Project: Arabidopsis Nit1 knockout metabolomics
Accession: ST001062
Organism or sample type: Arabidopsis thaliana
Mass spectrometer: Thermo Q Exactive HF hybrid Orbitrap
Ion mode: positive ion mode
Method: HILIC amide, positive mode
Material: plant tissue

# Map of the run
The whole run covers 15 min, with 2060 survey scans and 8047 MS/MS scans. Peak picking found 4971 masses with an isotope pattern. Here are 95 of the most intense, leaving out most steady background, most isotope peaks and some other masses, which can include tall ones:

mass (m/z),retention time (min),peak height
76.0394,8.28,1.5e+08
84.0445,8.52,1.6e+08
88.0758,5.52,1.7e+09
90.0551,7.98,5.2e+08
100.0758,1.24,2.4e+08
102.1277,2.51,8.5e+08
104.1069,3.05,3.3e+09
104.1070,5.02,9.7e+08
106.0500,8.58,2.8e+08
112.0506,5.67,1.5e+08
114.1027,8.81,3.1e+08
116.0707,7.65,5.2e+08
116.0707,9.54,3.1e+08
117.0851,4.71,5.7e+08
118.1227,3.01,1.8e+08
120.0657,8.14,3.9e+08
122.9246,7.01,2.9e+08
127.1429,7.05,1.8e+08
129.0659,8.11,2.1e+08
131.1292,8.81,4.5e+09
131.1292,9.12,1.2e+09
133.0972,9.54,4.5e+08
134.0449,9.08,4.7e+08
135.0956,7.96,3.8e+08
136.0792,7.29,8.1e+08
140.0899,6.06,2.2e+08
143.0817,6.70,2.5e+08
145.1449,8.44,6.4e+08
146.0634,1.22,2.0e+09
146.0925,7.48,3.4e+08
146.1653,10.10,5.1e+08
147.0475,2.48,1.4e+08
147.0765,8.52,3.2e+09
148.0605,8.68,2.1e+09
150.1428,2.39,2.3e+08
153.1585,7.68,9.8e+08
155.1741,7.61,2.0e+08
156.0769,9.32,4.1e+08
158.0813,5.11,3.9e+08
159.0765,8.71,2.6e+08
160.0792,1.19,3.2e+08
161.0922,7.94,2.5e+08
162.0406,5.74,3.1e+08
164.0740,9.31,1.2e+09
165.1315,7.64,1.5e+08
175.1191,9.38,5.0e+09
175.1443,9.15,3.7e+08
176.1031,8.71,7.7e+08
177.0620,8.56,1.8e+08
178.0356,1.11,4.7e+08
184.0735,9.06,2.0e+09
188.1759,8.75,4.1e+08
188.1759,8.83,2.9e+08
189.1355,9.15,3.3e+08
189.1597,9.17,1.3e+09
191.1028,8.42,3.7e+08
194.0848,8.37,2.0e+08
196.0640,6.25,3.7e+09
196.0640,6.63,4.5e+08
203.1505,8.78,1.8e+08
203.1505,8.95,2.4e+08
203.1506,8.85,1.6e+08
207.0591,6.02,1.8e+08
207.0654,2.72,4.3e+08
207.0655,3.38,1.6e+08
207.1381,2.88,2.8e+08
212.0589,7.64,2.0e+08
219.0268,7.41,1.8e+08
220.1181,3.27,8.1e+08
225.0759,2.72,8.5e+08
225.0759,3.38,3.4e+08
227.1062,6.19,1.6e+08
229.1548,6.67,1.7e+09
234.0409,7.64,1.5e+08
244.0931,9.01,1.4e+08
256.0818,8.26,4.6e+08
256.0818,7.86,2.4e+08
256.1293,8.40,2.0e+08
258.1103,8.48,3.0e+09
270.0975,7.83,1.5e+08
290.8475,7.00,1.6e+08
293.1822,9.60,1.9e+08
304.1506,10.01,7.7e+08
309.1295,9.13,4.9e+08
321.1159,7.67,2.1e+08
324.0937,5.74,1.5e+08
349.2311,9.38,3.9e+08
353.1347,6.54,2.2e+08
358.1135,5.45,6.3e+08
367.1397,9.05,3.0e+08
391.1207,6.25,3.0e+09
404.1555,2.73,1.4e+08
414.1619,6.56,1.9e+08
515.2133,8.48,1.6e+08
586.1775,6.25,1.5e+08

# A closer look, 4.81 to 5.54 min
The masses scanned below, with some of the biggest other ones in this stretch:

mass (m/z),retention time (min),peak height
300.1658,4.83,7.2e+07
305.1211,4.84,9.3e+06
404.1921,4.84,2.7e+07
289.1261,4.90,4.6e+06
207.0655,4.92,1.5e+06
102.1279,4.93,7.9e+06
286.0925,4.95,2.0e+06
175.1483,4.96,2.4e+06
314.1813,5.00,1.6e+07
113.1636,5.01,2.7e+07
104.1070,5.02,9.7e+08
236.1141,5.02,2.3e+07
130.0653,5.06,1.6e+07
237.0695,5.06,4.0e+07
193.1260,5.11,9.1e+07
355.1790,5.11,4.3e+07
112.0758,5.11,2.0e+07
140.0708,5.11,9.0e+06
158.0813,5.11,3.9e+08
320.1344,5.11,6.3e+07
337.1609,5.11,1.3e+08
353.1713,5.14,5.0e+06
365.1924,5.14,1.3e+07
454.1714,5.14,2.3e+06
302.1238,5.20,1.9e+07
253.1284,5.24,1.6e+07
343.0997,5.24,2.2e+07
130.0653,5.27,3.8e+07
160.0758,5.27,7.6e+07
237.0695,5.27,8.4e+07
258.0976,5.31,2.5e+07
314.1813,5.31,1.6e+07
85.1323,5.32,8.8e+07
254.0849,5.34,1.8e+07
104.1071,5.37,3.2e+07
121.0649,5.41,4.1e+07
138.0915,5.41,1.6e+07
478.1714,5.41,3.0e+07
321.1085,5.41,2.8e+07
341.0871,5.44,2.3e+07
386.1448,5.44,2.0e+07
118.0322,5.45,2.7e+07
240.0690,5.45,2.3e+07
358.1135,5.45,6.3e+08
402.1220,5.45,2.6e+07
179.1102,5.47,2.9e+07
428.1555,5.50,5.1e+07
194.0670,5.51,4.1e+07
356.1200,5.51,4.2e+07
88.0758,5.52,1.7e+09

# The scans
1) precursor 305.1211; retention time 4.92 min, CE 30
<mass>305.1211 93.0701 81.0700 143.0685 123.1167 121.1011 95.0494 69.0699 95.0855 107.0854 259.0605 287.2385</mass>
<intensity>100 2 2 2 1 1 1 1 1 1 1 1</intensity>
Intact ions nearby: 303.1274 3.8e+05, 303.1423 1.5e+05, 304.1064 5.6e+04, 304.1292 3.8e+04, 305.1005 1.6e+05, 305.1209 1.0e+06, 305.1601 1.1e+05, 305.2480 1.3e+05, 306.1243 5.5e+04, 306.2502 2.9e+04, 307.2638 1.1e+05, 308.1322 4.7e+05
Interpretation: C11H22NaO8+; most likely C11H22O8 as [M+Na]+. No structure assigned.
Peaks:
- 69.0699 C5H9+
- 81.0700 C6H9+
- 93.0701 C7H9+
- 95.0494 C6H7O+
- 95.0855 C7H11+
- 107.0854 C8H11+
- 121.1011 C9H13+
- 123.1167 C9H15+
- 143.0685 C5H12NaO3+
- 305.1211 C11H22NaO8+ precursor

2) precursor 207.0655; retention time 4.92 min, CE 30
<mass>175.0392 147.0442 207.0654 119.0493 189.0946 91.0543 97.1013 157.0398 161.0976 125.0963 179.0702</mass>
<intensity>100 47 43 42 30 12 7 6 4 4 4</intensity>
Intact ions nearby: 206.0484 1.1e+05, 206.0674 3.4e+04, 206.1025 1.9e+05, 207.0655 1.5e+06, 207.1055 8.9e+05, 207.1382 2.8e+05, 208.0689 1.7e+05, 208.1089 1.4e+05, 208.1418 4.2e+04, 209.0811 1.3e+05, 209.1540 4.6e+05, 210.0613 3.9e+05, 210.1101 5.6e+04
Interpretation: Composition C11H11O4+; not identified further. Class: Cinnamic acids and derivatives.
Peaks:
- 91.0543 C7H7+
- 119.0493 C8H7O+ (C3H4O3 lost)
- 147.0442 C9H7O2+ (C2H4O2 lost)
- 175.0392 C10H7O3+ (CH4O lost)
- 179.0702 C10H11O3+ (CO lost)
- 207.0654 C11H11O4+ precursor

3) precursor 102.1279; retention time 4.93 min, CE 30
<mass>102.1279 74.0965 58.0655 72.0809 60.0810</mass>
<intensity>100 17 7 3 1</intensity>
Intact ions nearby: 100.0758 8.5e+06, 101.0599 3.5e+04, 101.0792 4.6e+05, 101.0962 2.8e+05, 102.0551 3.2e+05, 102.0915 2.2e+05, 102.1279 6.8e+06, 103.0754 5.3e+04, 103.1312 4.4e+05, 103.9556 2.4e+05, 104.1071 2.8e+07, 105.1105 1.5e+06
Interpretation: C6H16N+; most likely C6H15N as [M+H]+. No structure assigned. Class: Organonitrogen compounds.
Structure candidates for C6H15N [M+H]+, most likely first:
- Triethylamine, CCN(CC)CC, p=0.45
- not listed, p=0.55
Peaks:
- 58.0655 C3H8N+ (C3H8 lost)
- 60.0810 C3H10N+ (C3H6 lost)
- 72.0809 C4H10N+ (C2H6 lost)
- 74.0965 C4H12N+ (C2H4 lost)
- 102.1279 C6H16N+ precursor

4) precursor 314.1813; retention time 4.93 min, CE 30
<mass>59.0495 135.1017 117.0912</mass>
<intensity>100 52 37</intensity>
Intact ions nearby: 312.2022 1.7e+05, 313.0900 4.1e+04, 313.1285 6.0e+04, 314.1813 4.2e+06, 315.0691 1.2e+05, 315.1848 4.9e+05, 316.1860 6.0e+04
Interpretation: C12H28NO8+; most likely C12H24O8 as [M+NH4]+. No structure assigned. Class: Organooxygen compounds.
Peaks:
- 59.0495 C3H7O+
- 117.0912 C6H13O2+
- 135.1017 C6H15O3+

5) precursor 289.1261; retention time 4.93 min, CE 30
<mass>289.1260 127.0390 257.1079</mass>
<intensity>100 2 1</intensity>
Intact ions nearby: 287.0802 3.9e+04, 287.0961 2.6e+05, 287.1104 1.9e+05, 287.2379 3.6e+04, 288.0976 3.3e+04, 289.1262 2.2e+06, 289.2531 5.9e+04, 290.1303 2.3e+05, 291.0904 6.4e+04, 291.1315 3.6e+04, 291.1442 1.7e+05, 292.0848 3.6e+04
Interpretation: C11H22NaO7+; most likely C11H22O7 as [M+Na]+. No structure assigned. Class: Fatty Acyls. This ion alone may not settle the call.
Peaks:
- 127.0390 C6H7O3+
- 289.1260 C11H22NaO7+ precursor

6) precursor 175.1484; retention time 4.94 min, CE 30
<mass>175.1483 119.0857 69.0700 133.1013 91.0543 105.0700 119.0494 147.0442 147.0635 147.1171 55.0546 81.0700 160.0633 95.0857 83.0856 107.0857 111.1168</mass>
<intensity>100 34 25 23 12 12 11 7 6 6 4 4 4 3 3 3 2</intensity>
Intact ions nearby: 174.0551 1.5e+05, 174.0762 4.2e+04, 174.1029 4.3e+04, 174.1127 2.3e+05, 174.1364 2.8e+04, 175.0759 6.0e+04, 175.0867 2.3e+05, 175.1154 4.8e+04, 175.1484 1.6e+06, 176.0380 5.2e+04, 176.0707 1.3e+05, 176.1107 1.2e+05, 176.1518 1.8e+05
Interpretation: Composition C13H19+; not identified further.
Peaks:
- 55.0546 C4H7+
- 69.0700 C5H9+
- 81.0700 C6H9+ (C7H10 lost)
- 83.0856 C6H11+ (C7H8 lost)
- 91.0543 C7H7+ (C6H12 lost)
- 95.0857 C7H11+ (C6H8 lost)
- 105.0700 C8H9+ (C5H10 lost)
- 107.0857 C8H11+ (C5H8 lost)
- 111.1168 C8H15+ (C5H4 lost)
- 119.0857 C9H11+ (C4H8 lost)
- 133.1013 C10H13+ (C3H6 lost)
- 147.1171 C11H15+ (C2H4 lost)
- 175.1483 C13H19+ precursor

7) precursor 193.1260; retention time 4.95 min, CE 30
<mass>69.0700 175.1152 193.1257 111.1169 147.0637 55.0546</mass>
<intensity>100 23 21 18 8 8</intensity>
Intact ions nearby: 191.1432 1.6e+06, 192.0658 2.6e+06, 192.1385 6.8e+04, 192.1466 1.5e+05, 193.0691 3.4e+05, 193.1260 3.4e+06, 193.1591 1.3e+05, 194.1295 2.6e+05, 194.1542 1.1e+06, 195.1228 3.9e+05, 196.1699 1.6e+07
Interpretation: C9H21O2S+; most likely C9H20O2S as [M+H]+. No structure assigned.
Structure candidates for C9H20O2S [M+H]+, most likely first:
- C[S+]([O-])CCCCCCCCO (in silico), p=0.09
- CCCCCC(O)CC[S+](C)[O-] (in silico), p=0.04
- not listed, p=0.87
Peaks:
- 55.0546 C4H7+
- 69.0700 C5H9+
- 111.1169 C8H15+
- 175.1152 C9H19OS+ (H2O lost)
- 193.1257 C9H21O2S+ precursor

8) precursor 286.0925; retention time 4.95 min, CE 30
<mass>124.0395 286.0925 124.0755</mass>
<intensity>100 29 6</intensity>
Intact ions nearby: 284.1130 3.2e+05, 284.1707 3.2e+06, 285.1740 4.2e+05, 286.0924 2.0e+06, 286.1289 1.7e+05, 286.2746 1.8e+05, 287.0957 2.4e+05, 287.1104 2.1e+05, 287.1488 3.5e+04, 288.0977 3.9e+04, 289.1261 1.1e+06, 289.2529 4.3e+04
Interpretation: C12H16NO7+; most likely C12H15NO7 as [M+H]+. No structure assigned. Class: Pyridines and derivatives.
Structure candidates for C12H15NO7 [M+H]+, most likely first:
- O=CC(O)C(O)C(O)C(O)COC(=O)c1ccncc1, p=0.26
- Buchananine, O=C(OCC1OC(O)C(O)C(O)C1O)c1cccnc1, p=0.06
- not listed, p=0.68
Peaks:
- 124.0395 C6H6NO2+
- 124.0755 C7H10NO+
- 286.0925 C12H16NO7+ precursor

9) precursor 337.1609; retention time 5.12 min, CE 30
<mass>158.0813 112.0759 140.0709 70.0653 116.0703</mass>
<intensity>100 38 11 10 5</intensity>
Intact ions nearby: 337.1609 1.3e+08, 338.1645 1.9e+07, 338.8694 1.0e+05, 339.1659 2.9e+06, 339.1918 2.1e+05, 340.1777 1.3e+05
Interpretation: C13H25N2O8+; most likely C13H21NO8 as [M+NH4]+. No structure assigned. Class: Carboxylic acids and derivatives.
Structure candidates for C13H21NO8 [M+NH4]+, most likely first:
- CC(=O)N1CCCC1C(=O)OC1OC(CO)C(O)C(O)C1O (in silico), p=0.16
- not listed, p=0.84
Peaks:
- 70.0653 C4H8N+
- 112.0759 C6H10NO+
- 116.0703 C5H10NO2+
- 140.0709 C7H10NO2+
- 158.0813 C7H12NO3+

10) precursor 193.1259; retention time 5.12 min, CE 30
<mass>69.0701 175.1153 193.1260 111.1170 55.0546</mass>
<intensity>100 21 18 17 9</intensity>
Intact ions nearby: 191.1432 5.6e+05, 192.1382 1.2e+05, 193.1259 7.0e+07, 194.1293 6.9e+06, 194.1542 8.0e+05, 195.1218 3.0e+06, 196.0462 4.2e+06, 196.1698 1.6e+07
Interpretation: Composition C9H21O2S+; not identified further.
Peaks:
- 55.0546 C4H7+
- 69.0701 C5H9+
- 111.1170 C8H15+
- 175.1153 C9H19OS+ (H2O lost)
- 193.1260 C9H21O2S+ precursor

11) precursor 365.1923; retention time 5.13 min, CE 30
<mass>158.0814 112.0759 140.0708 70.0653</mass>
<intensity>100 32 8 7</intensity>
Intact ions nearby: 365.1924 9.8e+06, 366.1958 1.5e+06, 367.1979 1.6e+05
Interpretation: Tentative composition C15H29N2O8+. Class: Carboxylic acids and derivatives.
Peaks:
- 70.0653 C4H8N+
- 112.0759 C6H10NO+
- 140.0708 C7H10NO2+
- 158.0814 C7H12NO3+

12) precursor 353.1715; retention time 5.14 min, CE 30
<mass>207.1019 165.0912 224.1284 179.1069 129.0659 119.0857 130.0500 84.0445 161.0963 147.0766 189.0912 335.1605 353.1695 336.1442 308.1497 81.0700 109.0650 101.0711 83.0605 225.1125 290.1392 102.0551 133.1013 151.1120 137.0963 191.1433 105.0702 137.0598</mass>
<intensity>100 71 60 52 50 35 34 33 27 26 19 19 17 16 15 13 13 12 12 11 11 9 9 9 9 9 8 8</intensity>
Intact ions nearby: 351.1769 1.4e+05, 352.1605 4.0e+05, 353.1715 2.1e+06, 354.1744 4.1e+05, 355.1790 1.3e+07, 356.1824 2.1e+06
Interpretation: Composition C17H25N2O6+; not identified further. Class: Carboxylic acids and derivatives.
Peaks:
- 81.0700 C6H9+
- 83.0605 C4H7N2+
- 84.0445 C4H6NO+
- 101.0711 C4H9N2O+
- 102.0551 C4H8NO2+
- 105.0702 C8H9+
- 109.0650 C7H9O+
- 119.0857 C9H11+
- 129.0659 C5H9N2O2+
- 130.0500 C5H8NO3+
- 133.1013 C10H13+
- 137.0598 C8H9O2+
- 137.0963 C9H13O+
- 147.0766 C5H11N2O3+
- 151.1120 C10H15O+
- 161.0963 C11H13O+
- 165.0912 C10H13O2+
- 179.1069 C11H15O2+
- 189.0912 C12H13O2+
- 191.1433 C13H19O+
- 207.1019 C12H15O3+
- 224.1284 C12H18NO3+
- 225.1125 C12H17O4+
- 290.1392 C16H20NO4+ (CH5NO2 lost)
- 308.1497 C16H22NO5+ (CH3NO lost)
- 335.1605 C17H23N2O5+ (H2O lost)
- 336.1442 C17H22NO6+ (NH3 lost)
- 353.1695 C17H25N2O6+ precursor

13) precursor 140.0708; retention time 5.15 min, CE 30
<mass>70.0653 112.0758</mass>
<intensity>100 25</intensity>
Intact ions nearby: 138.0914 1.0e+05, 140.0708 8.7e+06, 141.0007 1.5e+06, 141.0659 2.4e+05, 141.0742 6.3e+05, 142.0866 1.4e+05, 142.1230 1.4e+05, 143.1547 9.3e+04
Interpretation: Comes out with scan 9, which has this ion among its fragments, so it may be a piece formed before the scan. From this scan alone: Composition C7H10NO2+; not identified further. Class: Carboxylic acids and derivatives. Possibly formed in the source.
Peaks:
- 70.0653 C4H8N+ (C3H2O2 lost)
- 112.0758 C6H10NO+ (CO lost)

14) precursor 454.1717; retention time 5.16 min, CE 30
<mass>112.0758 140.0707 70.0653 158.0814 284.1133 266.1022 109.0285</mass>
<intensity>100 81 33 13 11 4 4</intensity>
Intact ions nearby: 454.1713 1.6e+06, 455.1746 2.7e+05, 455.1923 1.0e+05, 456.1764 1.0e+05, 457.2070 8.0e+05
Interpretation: C21H28NO10+; most likely C21H27NO10 as [M+H]+. No structure assigned. Class: Carboxylic acids and derivatives.
Peaks:
- 70.0653 C4H8N+
- 109.0285 C6H5O2+
- 112.0758 C6H10NO+
- 140.0707 C7H10NO2+
- 158.0814 C7H12NO3+
- 266.1022 C13H16NO5+
- 284.1133 C13H18NO6+

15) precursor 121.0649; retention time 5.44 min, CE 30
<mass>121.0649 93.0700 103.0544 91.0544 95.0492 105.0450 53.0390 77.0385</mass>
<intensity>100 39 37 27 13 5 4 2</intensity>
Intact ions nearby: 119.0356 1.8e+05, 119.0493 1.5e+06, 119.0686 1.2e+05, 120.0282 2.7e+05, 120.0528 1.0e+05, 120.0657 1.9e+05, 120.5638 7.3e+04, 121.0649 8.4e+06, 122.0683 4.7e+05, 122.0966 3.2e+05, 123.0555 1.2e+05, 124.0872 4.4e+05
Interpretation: Composition C8H9O+; not identified further.
Peaks:
- 53.0390 C4H5+ (C4H4O lost)
- 77.0385 C6H5+ (C2H4O lost)
- 91.0544 C7H7+ (CH2O lost)
- 93.0700 C7H9+ (CO lost)
- 95.0492 C6H7O+ (C2H2 lost)
- 103.0544 C8H7+ (H2O lost)
- 121.0649 C8H9O+ precursor

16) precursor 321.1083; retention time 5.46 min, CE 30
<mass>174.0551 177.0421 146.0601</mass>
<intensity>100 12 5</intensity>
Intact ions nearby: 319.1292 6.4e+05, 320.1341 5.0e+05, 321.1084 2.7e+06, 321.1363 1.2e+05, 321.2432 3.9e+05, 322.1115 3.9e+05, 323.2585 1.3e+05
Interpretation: C15H17N2O6+; most likely C15H16N2O6 as [M+H]+. No structure assigned. Class: Carboxylic acids and derivatives.
Structure candidates for C15H16N2O6 [M+H]+, most likely first:
- COn1cc(C(=O)NC(CCC(=O)O)C(=O)O)c2ccccc21 (in silico), p=0.20
- COc1cccc2[nH]cc(C(=O)NC(CCC(=O)O)C(=O)O)c12 (in silico), p=0.03
- not listed, p=0.77
Peaks:
- 146.0601 C9H8NO+
- 174.0551 C10H8NO2+
- 177.0421 C9H7NO3+•

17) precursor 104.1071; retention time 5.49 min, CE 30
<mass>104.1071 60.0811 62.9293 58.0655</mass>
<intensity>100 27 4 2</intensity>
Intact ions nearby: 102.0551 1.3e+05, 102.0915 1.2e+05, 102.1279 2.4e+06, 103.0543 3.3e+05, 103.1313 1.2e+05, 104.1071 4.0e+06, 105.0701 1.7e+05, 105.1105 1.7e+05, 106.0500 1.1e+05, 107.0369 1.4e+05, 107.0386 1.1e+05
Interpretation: Best structure, with high confidence: Choline, C[N+](C)(C)CCO (C5H14NO, [M]+). Class: Organonitrogen compounds.
Structure candidates for C5H14NO [M]+, most likely first:
- Choline, C[N+](C)(C)CCO, p=0.93
- not listed, p=0.07
Peaks:
- 58.0655 C3H8N+ dimethyliminium
- 60.0811 C3H10N+ protonated trimethylamine
- 104.1071 C5H14NO+ precursor

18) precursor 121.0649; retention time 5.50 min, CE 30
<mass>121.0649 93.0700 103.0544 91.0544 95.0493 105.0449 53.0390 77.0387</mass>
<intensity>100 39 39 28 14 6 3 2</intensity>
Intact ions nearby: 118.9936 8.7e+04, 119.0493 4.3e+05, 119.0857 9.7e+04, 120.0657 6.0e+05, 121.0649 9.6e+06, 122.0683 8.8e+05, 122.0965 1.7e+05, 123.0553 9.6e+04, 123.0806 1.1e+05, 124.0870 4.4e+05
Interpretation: Composition C8H9O+; not identified further.
Peaks:
- 53.0390 C4H5+ (C4H4O lost)
- 77.0387 C6H5+ (C2H4O lost)
- 91.0544 C7H7+ (CH2O lost)
- 93.0700 C7H9+ (CO lost)
- 95.0493 C6H7O+ (C2H2 lost)
- 103.0544 C8H7+ (H2O lost)
- 121.0649 C8H9O+ precursor

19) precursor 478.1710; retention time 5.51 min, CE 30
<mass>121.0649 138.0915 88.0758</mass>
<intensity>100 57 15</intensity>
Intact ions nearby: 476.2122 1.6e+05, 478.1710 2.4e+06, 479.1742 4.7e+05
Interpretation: Tentative composition C23H28NO10+.
Peaks:
- 88.0758 C4H10NO+
- 121.0649 C8H9O+
- 138.0915 C8H12NO+

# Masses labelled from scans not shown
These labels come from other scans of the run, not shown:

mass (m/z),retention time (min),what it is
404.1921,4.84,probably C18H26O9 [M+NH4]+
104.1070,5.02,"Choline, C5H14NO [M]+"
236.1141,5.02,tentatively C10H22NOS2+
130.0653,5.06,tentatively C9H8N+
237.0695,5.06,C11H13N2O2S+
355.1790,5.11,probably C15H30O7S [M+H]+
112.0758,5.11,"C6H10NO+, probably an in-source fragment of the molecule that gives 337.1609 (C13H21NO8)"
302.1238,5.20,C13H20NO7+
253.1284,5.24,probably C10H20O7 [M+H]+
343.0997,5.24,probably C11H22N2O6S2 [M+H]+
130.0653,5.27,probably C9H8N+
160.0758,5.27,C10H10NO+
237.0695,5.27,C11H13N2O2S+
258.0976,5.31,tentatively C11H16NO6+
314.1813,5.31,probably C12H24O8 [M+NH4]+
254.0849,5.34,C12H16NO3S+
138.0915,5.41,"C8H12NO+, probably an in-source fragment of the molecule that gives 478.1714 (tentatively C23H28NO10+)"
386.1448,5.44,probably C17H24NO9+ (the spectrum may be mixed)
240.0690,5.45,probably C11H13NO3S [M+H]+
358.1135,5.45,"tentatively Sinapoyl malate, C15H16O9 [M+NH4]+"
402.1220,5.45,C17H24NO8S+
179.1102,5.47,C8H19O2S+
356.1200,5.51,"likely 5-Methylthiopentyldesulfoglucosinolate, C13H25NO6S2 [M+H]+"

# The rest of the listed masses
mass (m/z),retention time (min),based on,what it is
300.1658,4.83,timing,probably [M+NH4]+ of the molecule that gives 305.1211 (C11H22O8)
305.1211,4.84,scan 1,probably C11H22O8 [M+Na]+
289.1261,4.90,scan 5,probably C11H22O7 [M+Na]+
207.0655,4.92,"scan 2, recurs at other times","C11H11O4+ (perhaps background, or a peak's tail)"
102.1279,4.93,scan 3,probably C6H15N [M+H]+
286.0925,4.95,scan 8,probably C12H15NO7 [M+H]+
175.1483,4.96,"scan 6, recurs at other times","C13H19+ (perhaps background, or a peak's tail)"
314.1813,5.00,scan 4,probably C12H24O8 [M+NH4]+
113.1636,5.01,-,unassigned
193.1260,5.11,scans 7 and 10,probably C9H20O2S [M+H]+
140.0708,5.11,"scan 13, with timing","C7H10NO2+, probably an in-source fragment of the molecule that gives 337.1609 (C13H21NO8)"
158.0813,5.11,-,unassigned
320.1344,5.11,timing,probably [M+H]+ of the molecule that gives 337.1609 (C13H21NO8)
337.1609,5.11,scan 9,probably C13H21NO8 [M+NH4]+
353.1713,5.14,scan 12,C17H25N2O6+
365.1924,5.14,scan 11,tentatively C15H29N2O8+
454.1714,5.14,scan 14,probably C21H27NO10 [M+H]+
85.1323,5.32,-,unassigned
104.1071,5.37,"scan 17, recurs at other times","Choline, C5H14NO [M]+ (perhaps background, or a peak's tail)"
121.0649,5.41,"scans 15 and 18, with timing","C8H9O+, probably an in-source fragment of the molecule that gives 478.1714 (tentatively C23H28NO10+)"
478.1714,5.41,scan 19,tentatively C23H28NO10+
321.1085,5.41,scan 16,probably C15H16N2O6 [M+H]+
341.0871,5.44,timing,probably [M+H]+ of the molecule that gives 358.1135 (tentatively Sinapoyl malate)
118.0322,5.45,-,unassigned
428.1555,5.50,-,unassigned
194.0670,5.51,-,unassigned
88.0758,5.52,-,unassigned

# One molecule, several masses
- At 4.84 min, 2 masses probably come from one molecule, C11H22O8: 305.1211 [M+Na]+ and 300.1658 [M+NH4]+.
- At 5.11 min, 4 masses probably come from one molecule, C13H21NO8: 337.1609 [M+NH4]+, 320.1344 [M+H]+, 112.0758 fragment and 140.0708 fragment.
- At 5.45 min, 2 masses probably come from one molecule, tentatively Sinapoyl malate (C15H16O9): 358.1135 [M+NH4]+ and 341.0871 [M+H]+.